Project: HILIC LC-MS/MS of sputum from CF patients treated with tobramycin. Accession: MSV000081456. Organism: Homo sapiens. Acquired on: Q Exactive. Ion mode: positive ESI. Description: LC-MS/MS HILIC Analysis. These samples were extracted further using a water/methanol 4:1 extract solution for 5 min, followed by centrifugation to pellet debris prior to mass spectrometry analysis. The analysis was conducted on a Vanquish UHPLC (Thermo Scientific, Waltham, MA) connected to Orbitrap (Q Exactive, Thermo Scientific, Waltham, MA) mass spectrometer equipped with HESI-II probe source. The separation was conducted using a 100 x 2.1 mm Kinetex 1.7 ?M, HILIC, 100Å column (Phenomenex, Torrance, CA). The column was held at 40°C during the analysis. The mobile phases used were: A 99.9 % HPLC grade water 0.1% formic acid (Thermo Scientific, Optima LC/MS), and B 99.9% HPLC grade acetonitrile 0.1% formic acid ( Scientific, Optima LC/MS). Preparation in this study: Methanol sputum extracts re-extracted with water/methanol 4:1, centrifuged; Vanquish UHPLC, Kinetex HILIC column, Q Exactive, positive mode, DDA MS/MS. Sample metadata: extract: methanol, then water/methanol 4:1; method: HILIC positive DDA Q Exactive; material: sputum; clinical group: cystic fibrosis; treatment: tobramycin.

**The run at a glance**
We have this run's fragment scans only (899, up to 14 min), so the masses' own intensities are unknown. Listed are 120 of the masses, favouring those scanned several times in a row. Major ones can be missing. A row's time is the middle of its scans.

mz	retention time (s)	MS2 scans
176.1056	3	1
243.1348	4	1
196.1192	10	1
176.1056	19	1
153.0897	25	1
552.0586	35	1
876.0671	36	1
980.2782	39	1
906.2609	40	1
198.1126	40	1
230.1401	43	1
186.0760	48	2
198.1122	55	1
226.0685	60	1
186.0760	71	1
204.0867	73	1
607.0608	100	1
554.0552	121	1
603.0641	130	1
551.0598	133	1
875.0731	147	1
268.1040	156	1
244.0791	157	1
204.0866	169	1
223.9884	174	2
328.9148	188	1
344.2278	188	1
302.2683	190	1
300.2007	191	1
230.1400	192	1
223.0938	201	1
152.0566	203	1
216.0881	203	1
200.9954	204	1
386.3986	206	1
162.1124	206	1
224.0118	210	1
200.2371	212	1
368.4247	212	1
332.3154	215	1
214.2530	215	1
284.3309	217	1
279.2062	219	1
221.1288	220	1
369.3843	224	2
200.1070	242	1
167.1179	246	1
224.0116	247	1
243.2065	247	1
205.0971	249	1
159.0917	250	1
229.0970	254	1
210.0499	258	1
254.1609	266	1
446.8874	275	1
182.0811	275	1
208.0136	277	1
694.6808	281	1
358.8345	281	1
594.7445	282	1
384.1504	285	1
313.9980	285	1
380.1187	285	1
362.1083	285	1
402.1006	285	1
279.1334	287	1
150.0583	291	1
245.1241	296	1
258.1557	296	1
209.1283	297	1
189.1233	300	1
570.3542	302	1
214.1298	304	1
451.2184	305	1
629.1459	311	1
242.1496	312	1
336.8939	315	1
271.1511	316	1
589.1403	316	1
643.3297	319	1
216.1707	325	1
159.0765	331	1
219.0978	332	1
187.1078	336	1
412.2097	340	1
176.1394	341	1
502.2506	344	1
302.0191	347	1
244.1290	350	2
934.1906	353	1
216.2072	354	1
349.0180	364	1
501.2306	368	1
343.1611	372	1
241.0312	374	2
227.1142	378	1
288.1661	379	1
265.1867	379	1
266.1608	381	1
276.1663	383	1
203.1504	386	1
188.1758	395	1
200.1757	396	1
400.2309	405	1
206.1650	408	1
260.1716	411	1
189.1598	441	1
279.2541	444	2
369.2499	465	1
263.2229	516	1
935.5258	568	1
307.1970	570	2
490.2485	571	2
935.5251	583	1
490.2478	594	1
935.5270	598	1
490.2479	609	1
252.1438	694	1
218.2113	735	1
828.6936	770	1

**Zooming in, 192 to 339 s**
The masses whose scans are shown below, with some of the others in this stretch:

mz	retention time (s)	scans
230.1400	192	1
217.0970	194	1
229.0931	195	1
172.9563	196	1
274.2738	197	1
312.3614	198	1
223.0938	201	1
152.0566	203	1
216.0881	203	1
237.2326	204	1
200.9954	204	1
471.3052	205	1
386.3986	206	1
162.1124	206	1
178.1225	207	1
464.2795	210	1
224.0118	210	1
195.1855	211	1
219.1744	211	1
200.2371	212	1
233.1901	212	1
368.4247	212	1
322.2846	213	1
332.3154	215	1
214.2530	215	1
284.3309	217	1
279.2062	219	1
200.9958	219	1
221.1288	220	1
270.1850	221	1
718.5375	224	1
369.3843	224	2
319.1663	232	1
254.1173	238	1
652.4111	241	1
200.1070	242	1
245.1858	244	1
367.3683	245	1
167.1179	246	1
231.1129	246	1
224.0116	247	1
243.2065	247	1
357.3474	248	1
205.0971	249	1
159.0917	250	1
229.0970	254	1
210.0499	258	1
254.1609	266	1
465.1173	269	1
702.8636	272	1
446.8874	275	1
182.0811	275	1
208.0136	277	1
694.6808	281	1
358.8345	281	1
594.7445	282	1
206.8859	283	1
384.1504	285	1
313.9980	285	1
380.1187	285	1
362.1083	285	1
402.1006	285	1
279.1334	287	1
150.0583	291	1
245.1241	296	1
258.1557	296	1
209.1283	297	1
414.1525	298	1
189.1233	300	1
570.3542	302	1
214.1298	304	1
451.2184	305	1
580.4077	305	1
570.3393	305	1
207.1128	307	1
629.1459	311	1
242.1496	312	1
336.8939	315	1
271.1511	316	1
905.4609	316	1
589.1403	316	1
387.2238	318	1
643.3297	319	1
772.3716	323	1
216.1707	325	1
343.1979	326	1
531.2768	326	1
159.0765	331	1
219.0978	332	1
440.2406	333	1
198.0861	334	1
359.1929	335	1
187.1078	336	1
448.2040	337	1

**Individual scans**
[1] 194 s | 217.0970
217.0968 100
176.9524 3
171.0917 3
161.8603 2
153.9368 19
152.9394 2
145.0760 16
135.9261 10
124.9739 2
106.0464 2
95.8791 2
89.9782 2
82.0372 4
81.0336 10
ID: Precursor loses CH2O2 to 171.0917. By mass alone: 171.0917 C11H11N2+, 145.0760 C9H9N2+, 81.0336 C5H5O+. No formula scored well. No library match.

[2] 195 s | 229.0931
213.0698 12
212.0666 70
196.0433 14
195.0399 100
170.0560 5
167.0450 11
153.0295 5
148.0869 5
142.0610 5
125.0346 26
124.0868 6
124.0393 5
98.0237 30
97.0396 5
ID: Ion C8H13N4O4+, likely [M+H]+ of C8H12N4O4; structure open.
Fragment ions:
97.0396 = C4H5N2O+
98.0237 = C4H4NO2+
124.0393 = C6H6NO2+
124.0868 = C6H10N3+
125.0346 = C5H5N2O2+
142.0610 = C5H8N3O2+ (loss of C3H5NO2)
153.0295 = C6H5N2O3+ (loss of C2H8N2O)
167.0450 = C7H7N2O3+ (loss of CH6N2O)
170.0560 = C6H8N3O3+ (loss of C2H5NO)
212.0666 = C8H10N3O4+ (loss of NH3)
Chance of each structure for C8H12N4O4 [M+H]+:
NC(=O)CC1NC(=O)C(CC(N)=O)NC1=O 0.33
2-amino-N-(2,5-dioxopyrrolidin-3-yl)butanediamide, NC(=O)CC(N)C(=O)NC1CC(=O)NC1=O 0.05
other 0.62

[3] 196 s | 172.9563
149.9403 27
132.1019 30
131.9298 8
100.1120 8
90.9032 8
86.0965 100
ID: Reads as inorganic or metal-containing ion.

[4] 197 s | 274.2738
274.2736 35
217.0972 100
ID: Best ion formula, uncertain: C16H36NO2+. Some main peaks are unassigned, so the spectrum may be mixed.

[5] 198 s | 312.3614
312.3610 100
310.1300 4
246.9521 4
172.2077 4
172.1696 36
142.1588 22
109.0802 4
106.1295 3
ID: Best ion formula, uncertain: C21H46N+. This scan alone may not settle the call.

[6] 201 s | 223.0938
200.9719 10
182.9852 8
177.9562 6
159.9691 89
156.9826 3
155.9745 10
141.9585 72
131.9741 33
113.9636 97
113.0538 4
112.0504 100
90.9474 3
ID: Composition C8H11N6O2+; not identified further. Some main peaks are unassigned, so the spectrum may be mixed.

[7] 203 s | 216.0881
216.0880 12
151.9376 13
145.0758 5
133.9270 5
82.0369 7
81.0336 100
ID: [M+H]+ of C10H9N5O; probably kinetin, c1coc(CNc2[nH]cnc3ncnc2-3)c1 or a near isomer. Likely class: Imidazopyrimidines.
Fragment ions:
81.0336 = C5H5O+
145.0758 = C9H9N2+ (loss of CHN3O)
216.0880 = C10H10N5O+ precursor
Chance of each structure for C10H9N5O [M+H]+:
kinetin, c1coc(CNc2[nH]cnc3ncnc2-3)c1 0.38
N-(furan-2-ylmethyl)-1H-pyrazolo[5,4-d]pyrimidin-4-amine, c1coc(CN=c2ncnc3[nH][nH]cc2-3)c1 0.04
3-(furan-2-ylmethyl)-7H-purin-6-imine, N=c1ncn(Cc2ccco2)c2nc[nH]c12 0.04
other 0.54

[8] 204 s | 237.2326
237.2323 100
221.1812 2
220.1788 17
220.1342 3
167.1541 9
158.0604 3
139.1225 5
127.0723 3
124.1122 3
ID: By mass alone: 167.1541 C10H19N2+, 139.1225 C8H15N2+, 124.1122 C8H14N+. No formula scored well. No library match.

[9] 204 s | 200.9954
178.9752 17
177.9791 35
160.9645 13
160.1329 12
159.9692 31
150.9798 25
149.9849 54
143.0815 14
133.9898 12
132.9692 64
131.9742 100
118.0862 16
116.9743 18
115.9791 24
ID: Reads as inorganic or metal-containing ion.

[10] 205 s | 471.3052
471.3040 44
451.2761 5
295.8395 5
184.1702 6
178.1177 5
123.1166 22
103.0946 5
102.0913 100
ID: Ion C24H43N2O7+, likely [M+H]+ of C24H42N2O7; structure open.
Fragment ions:
102.0913 = C5H12NO+
123.1166 = C9H15+
184.1702 = C11H22NO+
471.3040 = C24H43N2O7+ precursor

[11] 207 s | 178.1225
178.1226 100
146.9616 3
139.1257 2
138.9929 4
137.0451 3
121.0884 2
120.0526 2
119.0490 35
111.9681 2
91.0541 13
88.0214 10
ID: Composition C11H16NO+; not identified further. This scan alone may not settle the call.
Fragment ions:
91.0541 = C7H7+ (loss of C4H9NO)
119.0490 = C8H7O+ (loss of C3H9N)
178.1226 = C11H16NO+ precursor
Chance of each structure for C11H16NO [M]+:
[(E)-2-(4-hydroxyphenyl)ethenyl]-trimethylazanium, C[N+](C)(C)C=Cc1ccc(O)cc1 0.11
trimethyl(phenacyl)azanium, C[N+](C)(C)CC(=O)c1ccccc1 0.09
trimethyl-(4-methylbenzoyl)azanium, Cc1ccc(C(=O)[N+](C)(C)C)cc1 0.05
(2-formylphenyl)methyl-trimethylazanium, C[N+](C)(C)Cc1ccccc1C=O 0.05
other 0.70

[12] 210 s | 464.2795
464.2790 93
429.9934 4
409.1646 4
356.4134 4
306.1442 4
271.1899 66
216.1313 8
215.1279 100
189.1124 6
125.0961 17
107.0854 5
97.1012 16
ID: Tentative formulas, best first: C29H38NO4+ 0.87. The first would be C29H37NO4 as [M+H]+. Under C29H38NO4+: peaks explained: 271.1899 C15H27O4+, 215.1279 C11H19O4+, 189.1124 C9H17O4+, 125.0961 C8H13O+, 107.0854 C8H11+, 97.1012 C7H13+. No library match.

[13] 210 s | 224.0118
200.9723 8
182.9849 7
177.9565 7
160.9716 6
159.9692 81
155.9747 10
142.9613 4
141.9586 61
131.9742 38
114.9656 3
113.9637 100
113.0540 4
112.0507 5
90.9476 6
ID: Reads as inorganic or metal-containing ion.

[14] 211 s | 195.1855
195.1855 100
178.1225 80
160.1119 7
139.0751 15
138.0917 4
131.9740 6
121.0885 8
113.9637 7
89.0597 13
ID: No formula scored well. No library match.

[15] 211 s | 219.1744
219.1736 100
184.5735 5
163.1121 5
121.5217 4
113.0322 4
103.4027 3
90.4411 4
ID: Composition C15H23O+; not identified further. This scan alone may not settle the call.

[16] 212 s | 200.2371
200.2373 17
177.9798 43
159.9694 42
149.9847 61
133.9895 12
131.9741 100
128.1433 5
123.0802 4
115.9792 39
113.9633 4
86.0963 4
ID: Best ion formula, uncertain: C13H30N+. The call may need more than this one scan. Some main peaks are unassigned, so the spectrum may be mixed.

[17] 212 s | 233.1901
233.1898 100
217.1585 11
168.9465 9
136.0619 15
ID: Best ion formula, uncertain: C16H25O+. This scan alone may not settle the call.

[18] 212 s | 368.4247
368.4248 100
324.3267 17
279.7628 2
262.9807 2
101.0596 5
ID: Best ion formula, uncertain: C25H54N+.

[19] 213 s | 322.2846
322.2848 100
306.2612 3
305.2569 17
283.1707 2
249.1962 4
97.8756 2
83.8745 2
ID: Composition C19H36N3O+; not identified further. This scan alone may not settle the call.

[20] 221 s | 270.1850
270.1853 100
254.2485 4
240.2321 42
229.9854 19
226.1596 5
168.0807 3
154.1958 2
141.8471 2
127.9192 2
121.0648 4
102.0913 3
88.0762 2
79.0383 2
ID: By mass alone: 121.0648 C8H9O+, 88.0762 C4H10NO+. No formula scored well. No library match.

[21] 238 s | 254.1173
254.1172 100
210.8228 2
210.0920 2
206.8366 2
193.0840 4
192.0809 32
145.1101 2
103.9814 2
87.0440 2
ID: Best ion formula, uncertain: C16H16NO2+.
Fragment ions:
87.0440 = C4H7O2+
192.0809 = C14H10N+ (loss of C2H6O2)
210.0920 = C14H12NO+ (loss of C2H4O)
254.1172 = C16H16NO2+ precursor
Chance of each structure:
5-methyl-3,4-diphenyl-4H-1,2-oxazol-5-ol, CC1(O)ON=C(c2ccccc2)C1c1ccccc1 as [M+H]+ 0.39
O=C(O)C1CCCc2ccc(-c3ccccc3)c[n+]21 as [M]+ 0.04
2-[2-hydroxyethyl(methyl)amino]phenalen-1-one, CN(CCO)C1=Cc2cccc3cccc(c23)C1=O as [M+H]+ 0.03
other 0.54

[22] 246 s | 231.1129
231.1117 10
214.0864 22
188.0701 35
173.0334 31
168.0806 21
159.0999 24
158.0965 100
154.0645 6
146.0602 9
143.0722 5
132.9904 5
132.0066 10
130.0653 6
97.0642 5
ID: [M+H]+ of C13H14N2O2, probably Tetrahydroharman-3-carboxylic acid, CC1NC(C(=O)O)Cc2c1[nH]c1ccccc21. Likely class: Harmala alkaloids.
Fragment ions:
97.0642 = C6H9O+
130.0653 = C9H8N+ indolylmethyl (quinolinium)
146.0602 = C9H8NO+ (loss of C4H7NO)
154.0645 = C11H8N+ (loss of C2H7NO2)
158.0965 = C11H12N+ (loss of C2H3NO2)
168.0806 = C12H10N+ (loss of CH5NO2)
188.0701 = C11H10NO2+ (loss of C2H5N)
214.0864 = C13H12NO2+ (loss of NH3)
231.1117 = C13H15N2O2+ precursor
Chance of each structure for C13H14N2O2 [M+H]+:
Tetrahydroharman-3-carboxylic acid, CC1NC(C(=O)O)Cc2c1[nH]c1ccccc21 0.72
other 0.28

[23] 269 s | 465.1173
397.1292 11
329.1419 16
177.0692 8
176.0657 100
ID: Tentative formulas, best first: C20H26NaO9S+ 0.09. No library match.

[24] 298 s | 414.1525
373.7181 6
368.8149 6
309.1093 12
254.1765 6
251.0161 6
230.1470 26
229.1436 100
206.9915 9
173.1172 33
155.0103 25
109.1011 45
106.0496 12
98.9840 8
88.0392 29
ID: By mass alone: 173.1172 C9H17O3+, 109.1011 C8H13+, 106.0496 C3H8NO3+, 88.0392 C3H6NO2+. No formula scored well. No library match.

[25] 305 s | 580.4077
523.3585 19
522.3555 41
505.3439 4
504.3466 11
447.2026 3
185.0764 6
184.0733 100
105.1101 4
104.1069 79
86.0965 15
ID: Best ion formula, uncertain: C28H59N3O7P+. Likely class: Glycerophospholipids.
Fragment ions:
86.0965 = C5H12N+
104.1069 = C5H14NO+
184.0733 = C5H15NO4P+
504.3466 = C26H51NO6P+ (loss of C2H8N2O)
522.3555 = C26H53NO7P+ (loss of C2H6N2)

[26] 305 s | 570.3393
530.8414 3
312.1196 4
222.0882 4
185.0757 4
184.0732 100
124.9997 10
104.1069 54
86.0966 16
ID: By mass alone: 104.1069 C5H14NO+, 86.0966 C5H12N+. No formula scored well. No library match.

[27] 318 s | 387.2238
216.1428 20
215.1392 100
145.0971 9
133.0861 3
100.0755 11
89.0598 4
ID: Best ion formula, uncertain: C17H31N4O6+.
Fragment ions:
100.0755 = C5H10NO+
145.0971 = C6H13N2O2+
215.1392 = C10H19N2O3+

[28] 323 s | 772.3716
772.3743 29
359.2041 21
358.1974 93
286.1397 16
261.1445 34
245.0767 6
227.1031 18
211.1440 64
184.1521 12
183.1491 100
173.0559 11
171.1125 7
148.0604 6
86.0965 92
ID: Ion C33H54N7O14+, likely [M+H]+ of C33H53N7O14; structure open.
Fragment ions:
86.0965 = C5H12N+
148.0604 = C5H10NO4+
171.1125 = C8H15N2O2+
173.0559 = C6H9N2O4+
183.1491 = C10H19N2O+
211.1440 = C11H19N2O2+
245.0767 = C9H13N2O6+
261.1445 = C11H21N2O5+
286.1397 = C12H20N3O5+
359.2041 = C14H27N6O5+
772.3743 = C33H54N7O14+ precursor

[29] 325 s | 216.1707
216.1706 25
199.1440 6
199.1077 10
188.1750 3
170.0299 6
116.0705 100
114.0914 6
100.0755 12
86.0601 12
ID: Ion C10H22N3O2+, likely [M+H]+ of C10H21N3O2; structure open.
Fragment ions:
86.0601 = C4H8NO+
100.0755 = C5H10NO+
114.0914 = C6H12NO+
116.0705 = C5H10NO2+
199.1440 = C10H19N2O2+ (loss of NH3)
216.1706 = C10H22N3O2+ precursor
Chance of each structure for C10H21N3O2 [M+H]+:
CC(=O)NCCCCNCCCNC=O (in silico) 0.14
N-[3-(3-acetamidopropylamino)propyl]acetamide, CC(=O)NCCCNCCCNC(C)=O 0.05
other 0.81

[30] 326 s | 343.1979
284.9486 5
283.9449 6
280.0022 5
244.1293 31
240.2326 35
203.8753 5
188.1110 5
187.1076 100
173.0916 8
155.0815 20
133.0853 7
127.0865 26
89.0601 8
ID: Ion C15H27N4O5+, likely [M+H]+ of C15H26N4O5; structure open. Likely class: Polypeptides.
Fragment ions:
89.0601 = C4H9O2+
127.0865 = C6H11N2O+
133.0853 = C6H13O3+
155.0815 = C7H11N2O2+
173.0916 = C7H13N2O3+
187.1076 = C8H15N2O3+
244.1293 = C10H18N3O4+ (loss of C5H9NO)
Chance of each structure for C15H26N4O5 [M+H]+:
CC(NC(=O)C1CCCN1C(=O)CNC(=O)C(N)C(C)C)C(=O)O (in silico) 0.22
other 0.78

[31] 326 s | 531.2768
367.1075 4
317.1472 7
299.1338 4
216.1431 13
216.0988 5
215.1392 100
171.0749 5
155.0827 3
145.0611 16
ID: Ion C22H39N6O9+, likely [M+H]+ of C22H38N6O9; structure open. Likely class: Carboxylic acids and derivatives.
Fragment ions:
145.0611 = C5H9N2O3+
215.1392 = C10H19N2O3+
216.0988 = C8H14N3O4+

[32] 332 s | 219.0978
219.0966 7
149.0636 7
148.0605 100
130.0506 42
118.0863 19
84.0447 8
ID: Ion C8H15N2O5+, likely [M+H]+ of C8H14N2O5; structure open. Likely class: Carboxylic acids and derivatives.
Fragment ions:
84.0447 = C4H6NO+
118.0863 = C5H12NO2+
130.0506 = C5H8NO3+ (loss of C3H7NO2)
148.0605 = C5H10NO4+ (loss of C3H5NO)
219.0966 = C8H15N2O5+ precursor

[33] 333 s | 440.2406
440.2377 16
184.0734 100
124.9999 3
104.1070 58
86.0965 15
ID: Tentatively the lipid PC 11:0 (C19H38NO8P, [M+H]+).
Fragment ions:
86.0965 = C5H12N+
104.1070 = C5H14NO+
184.0734 = C5H15NO4P+
440.2377 = C19H39NO8P+ precursor

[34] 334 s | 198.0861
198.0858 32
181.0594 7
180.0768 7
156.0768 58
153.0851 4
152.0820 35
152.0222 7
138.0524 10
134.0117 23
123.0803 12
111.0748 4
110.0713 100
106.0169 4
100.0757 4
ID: Best structure, with high confidence: N-Acetylhistidine, CC(=O)NC(Cc1cnc[nH]1)C(=O)O (C8H11N3O3, [M+H]+). Likely class: Carboxylic acids and derivatives.
Fragment ions:
100.0757 = C5H10NO+ (loss of C3H2N2O2)
110.0713 = C5H8N3+ histidine immonium
152.0820 = C7H10N3O+ (loss of CH2O2)
156.0768 = C6H10N3O2+ (loss of C2H2O)
180.0768 = C8H10N3O2+ (loss of H2O)
198.0858 = C8H12N3O3+ precursor
Chance of each structure for C8H11N3O3 [M+H]+:
N-Acetylhistidine, CC(=O)NC(Cc1cnc[nH]1)C(=O)O 0.90
other 0.10

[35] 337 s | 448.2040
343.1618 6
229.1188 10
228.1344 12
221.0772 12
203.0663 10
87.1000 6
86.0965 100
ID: Ion C17H30N5O9+, likely [M+H]+ of C17H29N5O9; structure open. Likely class: Polypeptides.
Fragment ions:
86.0965 = C5H12N+
203.0663 = C7H11N2O5+
221.0772 = C7H13N2O6+
228.1344 = C10H18N3O3+
229.1188 = C10H17N2O4+
343.1618 = C14H23N4O6+
Chance of each structure for C17H29N5O9 [M+H]+:
CC(C)CC(N)C(=O)NC(CC(N)=O)C(=O)NC(CC(=O)O)C(=O)NC(CO)C(=O)O (in silico) 0.05
CC(C)CC(NC(=O)CNC(=O)CN)C(=O)NC(CC(=O)O)C(=O)NC(CO)C(=O)O (in silico) 0.05
other 0.90

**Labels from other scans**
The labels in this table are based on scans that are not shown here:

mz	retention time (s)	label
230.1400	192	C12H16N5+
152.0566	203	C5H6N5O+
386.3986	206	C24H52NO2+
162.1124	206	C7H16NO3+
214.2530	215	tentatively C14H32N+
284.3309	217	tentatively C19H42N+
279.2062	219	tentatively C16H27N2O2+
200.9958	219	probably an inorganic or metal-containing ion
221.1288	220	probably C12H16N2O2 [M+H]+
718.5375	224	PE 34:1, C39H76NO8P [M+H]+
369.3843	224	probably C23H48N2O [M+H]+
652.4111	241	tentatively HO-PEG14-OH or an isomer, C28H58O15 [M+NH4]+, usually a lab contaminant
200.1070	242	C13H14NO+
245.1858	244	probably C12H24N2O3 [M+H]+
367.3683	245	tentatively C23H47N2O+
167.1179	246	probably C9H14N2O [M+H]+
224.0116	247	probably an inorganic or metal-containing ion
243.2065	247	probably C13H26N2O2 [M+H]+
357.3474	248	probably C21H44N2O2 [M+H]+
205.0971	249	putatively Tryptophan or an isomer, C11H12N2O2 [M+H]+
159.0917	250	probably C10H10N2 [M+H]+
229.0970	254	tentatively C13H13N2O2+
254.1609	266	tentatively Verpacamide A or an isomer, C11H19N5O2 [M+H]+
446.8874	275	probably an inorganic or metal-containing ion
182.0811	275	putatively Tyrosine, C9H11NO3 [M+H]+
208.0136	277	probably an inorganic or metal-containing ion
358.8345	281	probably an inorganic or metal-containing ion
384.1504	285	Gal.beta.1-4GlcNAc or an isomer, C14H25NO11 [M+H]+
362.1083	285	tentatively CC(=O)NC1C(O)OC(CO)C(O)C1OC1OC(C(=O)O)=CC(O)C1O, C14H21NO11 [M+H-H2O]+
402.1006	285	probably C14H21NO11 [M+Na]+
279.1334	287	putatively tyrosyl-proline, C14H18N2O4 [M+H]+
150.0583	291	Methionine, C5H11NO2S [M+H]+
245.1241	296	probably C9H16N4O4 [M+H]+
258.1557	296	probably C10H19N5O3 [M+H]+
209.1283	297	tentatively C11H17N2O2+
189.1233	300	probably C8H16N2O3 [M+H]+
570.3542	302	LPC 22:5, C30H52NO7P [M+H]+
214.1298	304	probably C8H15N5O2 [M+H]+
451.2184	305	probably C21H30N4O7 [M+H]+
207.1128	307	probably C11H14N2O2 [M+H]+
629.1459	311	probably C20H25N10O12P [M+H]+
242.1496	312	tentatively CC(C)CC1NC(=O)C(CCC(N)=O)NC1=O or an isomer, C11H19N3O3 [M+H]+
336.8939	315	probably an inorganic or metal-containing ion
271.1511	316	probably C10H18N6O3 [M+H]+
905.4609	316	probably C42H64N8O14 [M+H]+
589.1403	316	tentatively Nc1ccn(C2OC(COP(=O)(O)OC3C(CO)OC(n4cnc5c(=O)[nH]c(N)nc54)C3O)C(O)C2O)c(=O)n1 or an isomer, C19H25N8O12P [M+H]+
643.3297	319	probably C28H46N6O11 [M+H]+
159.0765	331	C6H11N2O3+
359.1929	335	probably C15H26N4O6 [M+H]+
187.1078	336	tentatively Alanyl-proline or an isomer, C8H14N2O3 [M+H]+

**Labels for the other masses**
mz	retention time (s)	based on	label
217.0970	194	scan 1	unknown
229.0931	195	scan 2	probably C8H12N4O4 [M+H]+
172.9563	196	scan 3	probably an inorganic or metal-containing ion
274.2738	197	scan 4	tentatively C16H36NO2+ (the spectrum may be mixed)
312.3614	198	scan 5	tentatively C21H46N+
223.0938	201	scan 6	probably C8H11N6O2+ (the spectrum may be mixed)
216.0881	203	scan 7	likely kinetin or an isomer, C10H9N5O [M+H]+
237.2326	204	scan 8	unknown
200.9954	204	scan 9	probably an inorganic or metal-containing ion
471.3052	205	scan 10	probably C24H42N2O7 [M+H]+
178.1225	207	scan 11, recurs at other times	probably C11H16NO+ (perhaps background, or a peak's tail)
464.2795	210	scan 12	unknown
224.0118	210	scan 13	probably an inorganic or metal-containing ion
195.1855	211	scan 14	unknown
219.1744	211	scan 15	probably C15H23O+
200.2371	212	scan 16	tentatively C13H30N+ (the spectrum may be mixed)
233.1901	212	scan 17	tentatively C16H25O+
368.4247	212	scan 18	tentatively C25H54N+
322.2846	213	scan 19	probably C19H36N3O+
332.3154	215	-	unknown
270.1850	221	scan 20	unknown
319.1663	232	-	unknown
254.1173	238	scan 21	tentatively C16H16NO2+
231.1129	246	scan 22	likely Tetrahydroharman-3-carboxylic acid, C13H14N2O2 [M+H]+
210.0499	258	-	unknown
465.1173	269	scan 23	unknown
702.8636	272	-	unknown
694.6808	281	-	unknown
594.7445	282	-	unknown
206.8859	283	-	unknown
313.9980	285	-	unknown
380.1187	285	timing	probably [M+H]+ of the molecule that gives 362.1083 (C14H21NO11)
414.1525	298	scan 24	unknown
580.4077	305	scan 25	tentatively C28H59N3O7P+
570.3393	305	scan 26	unknown
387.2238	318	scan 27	tentatively C17H31N4O6+
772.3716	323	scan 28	probably C33H53N7O14 [M+H]+
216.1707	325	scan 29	probably C10H21N3O2 [M+H]+
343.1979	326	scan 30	probably C15H26N4O5 [M+H]+
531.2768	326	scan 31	probably C22H38N6O9 [M+H]+
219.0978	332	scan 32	probably C8H14N2O5 [M+H]+
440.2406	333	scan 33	tentatively PC 11:0, C19H38NO8P [M+H]+
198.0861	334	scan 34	N-Acetylhistidine, C8H11N3O3 [M+H]+
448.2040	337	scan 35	probably C17H29N5O9 [M+H]+

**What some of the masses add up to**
- At 285 s, 2 masses probably come from one molecule, tentatively CC(=O)NC1C(O)OC(CO)C(O)C1OC1OC(C(=O)O)=CC(O)C1O (C14H21NO11): 362.1083 [M+H-H2O]+ and 380.1187 [M+H]+.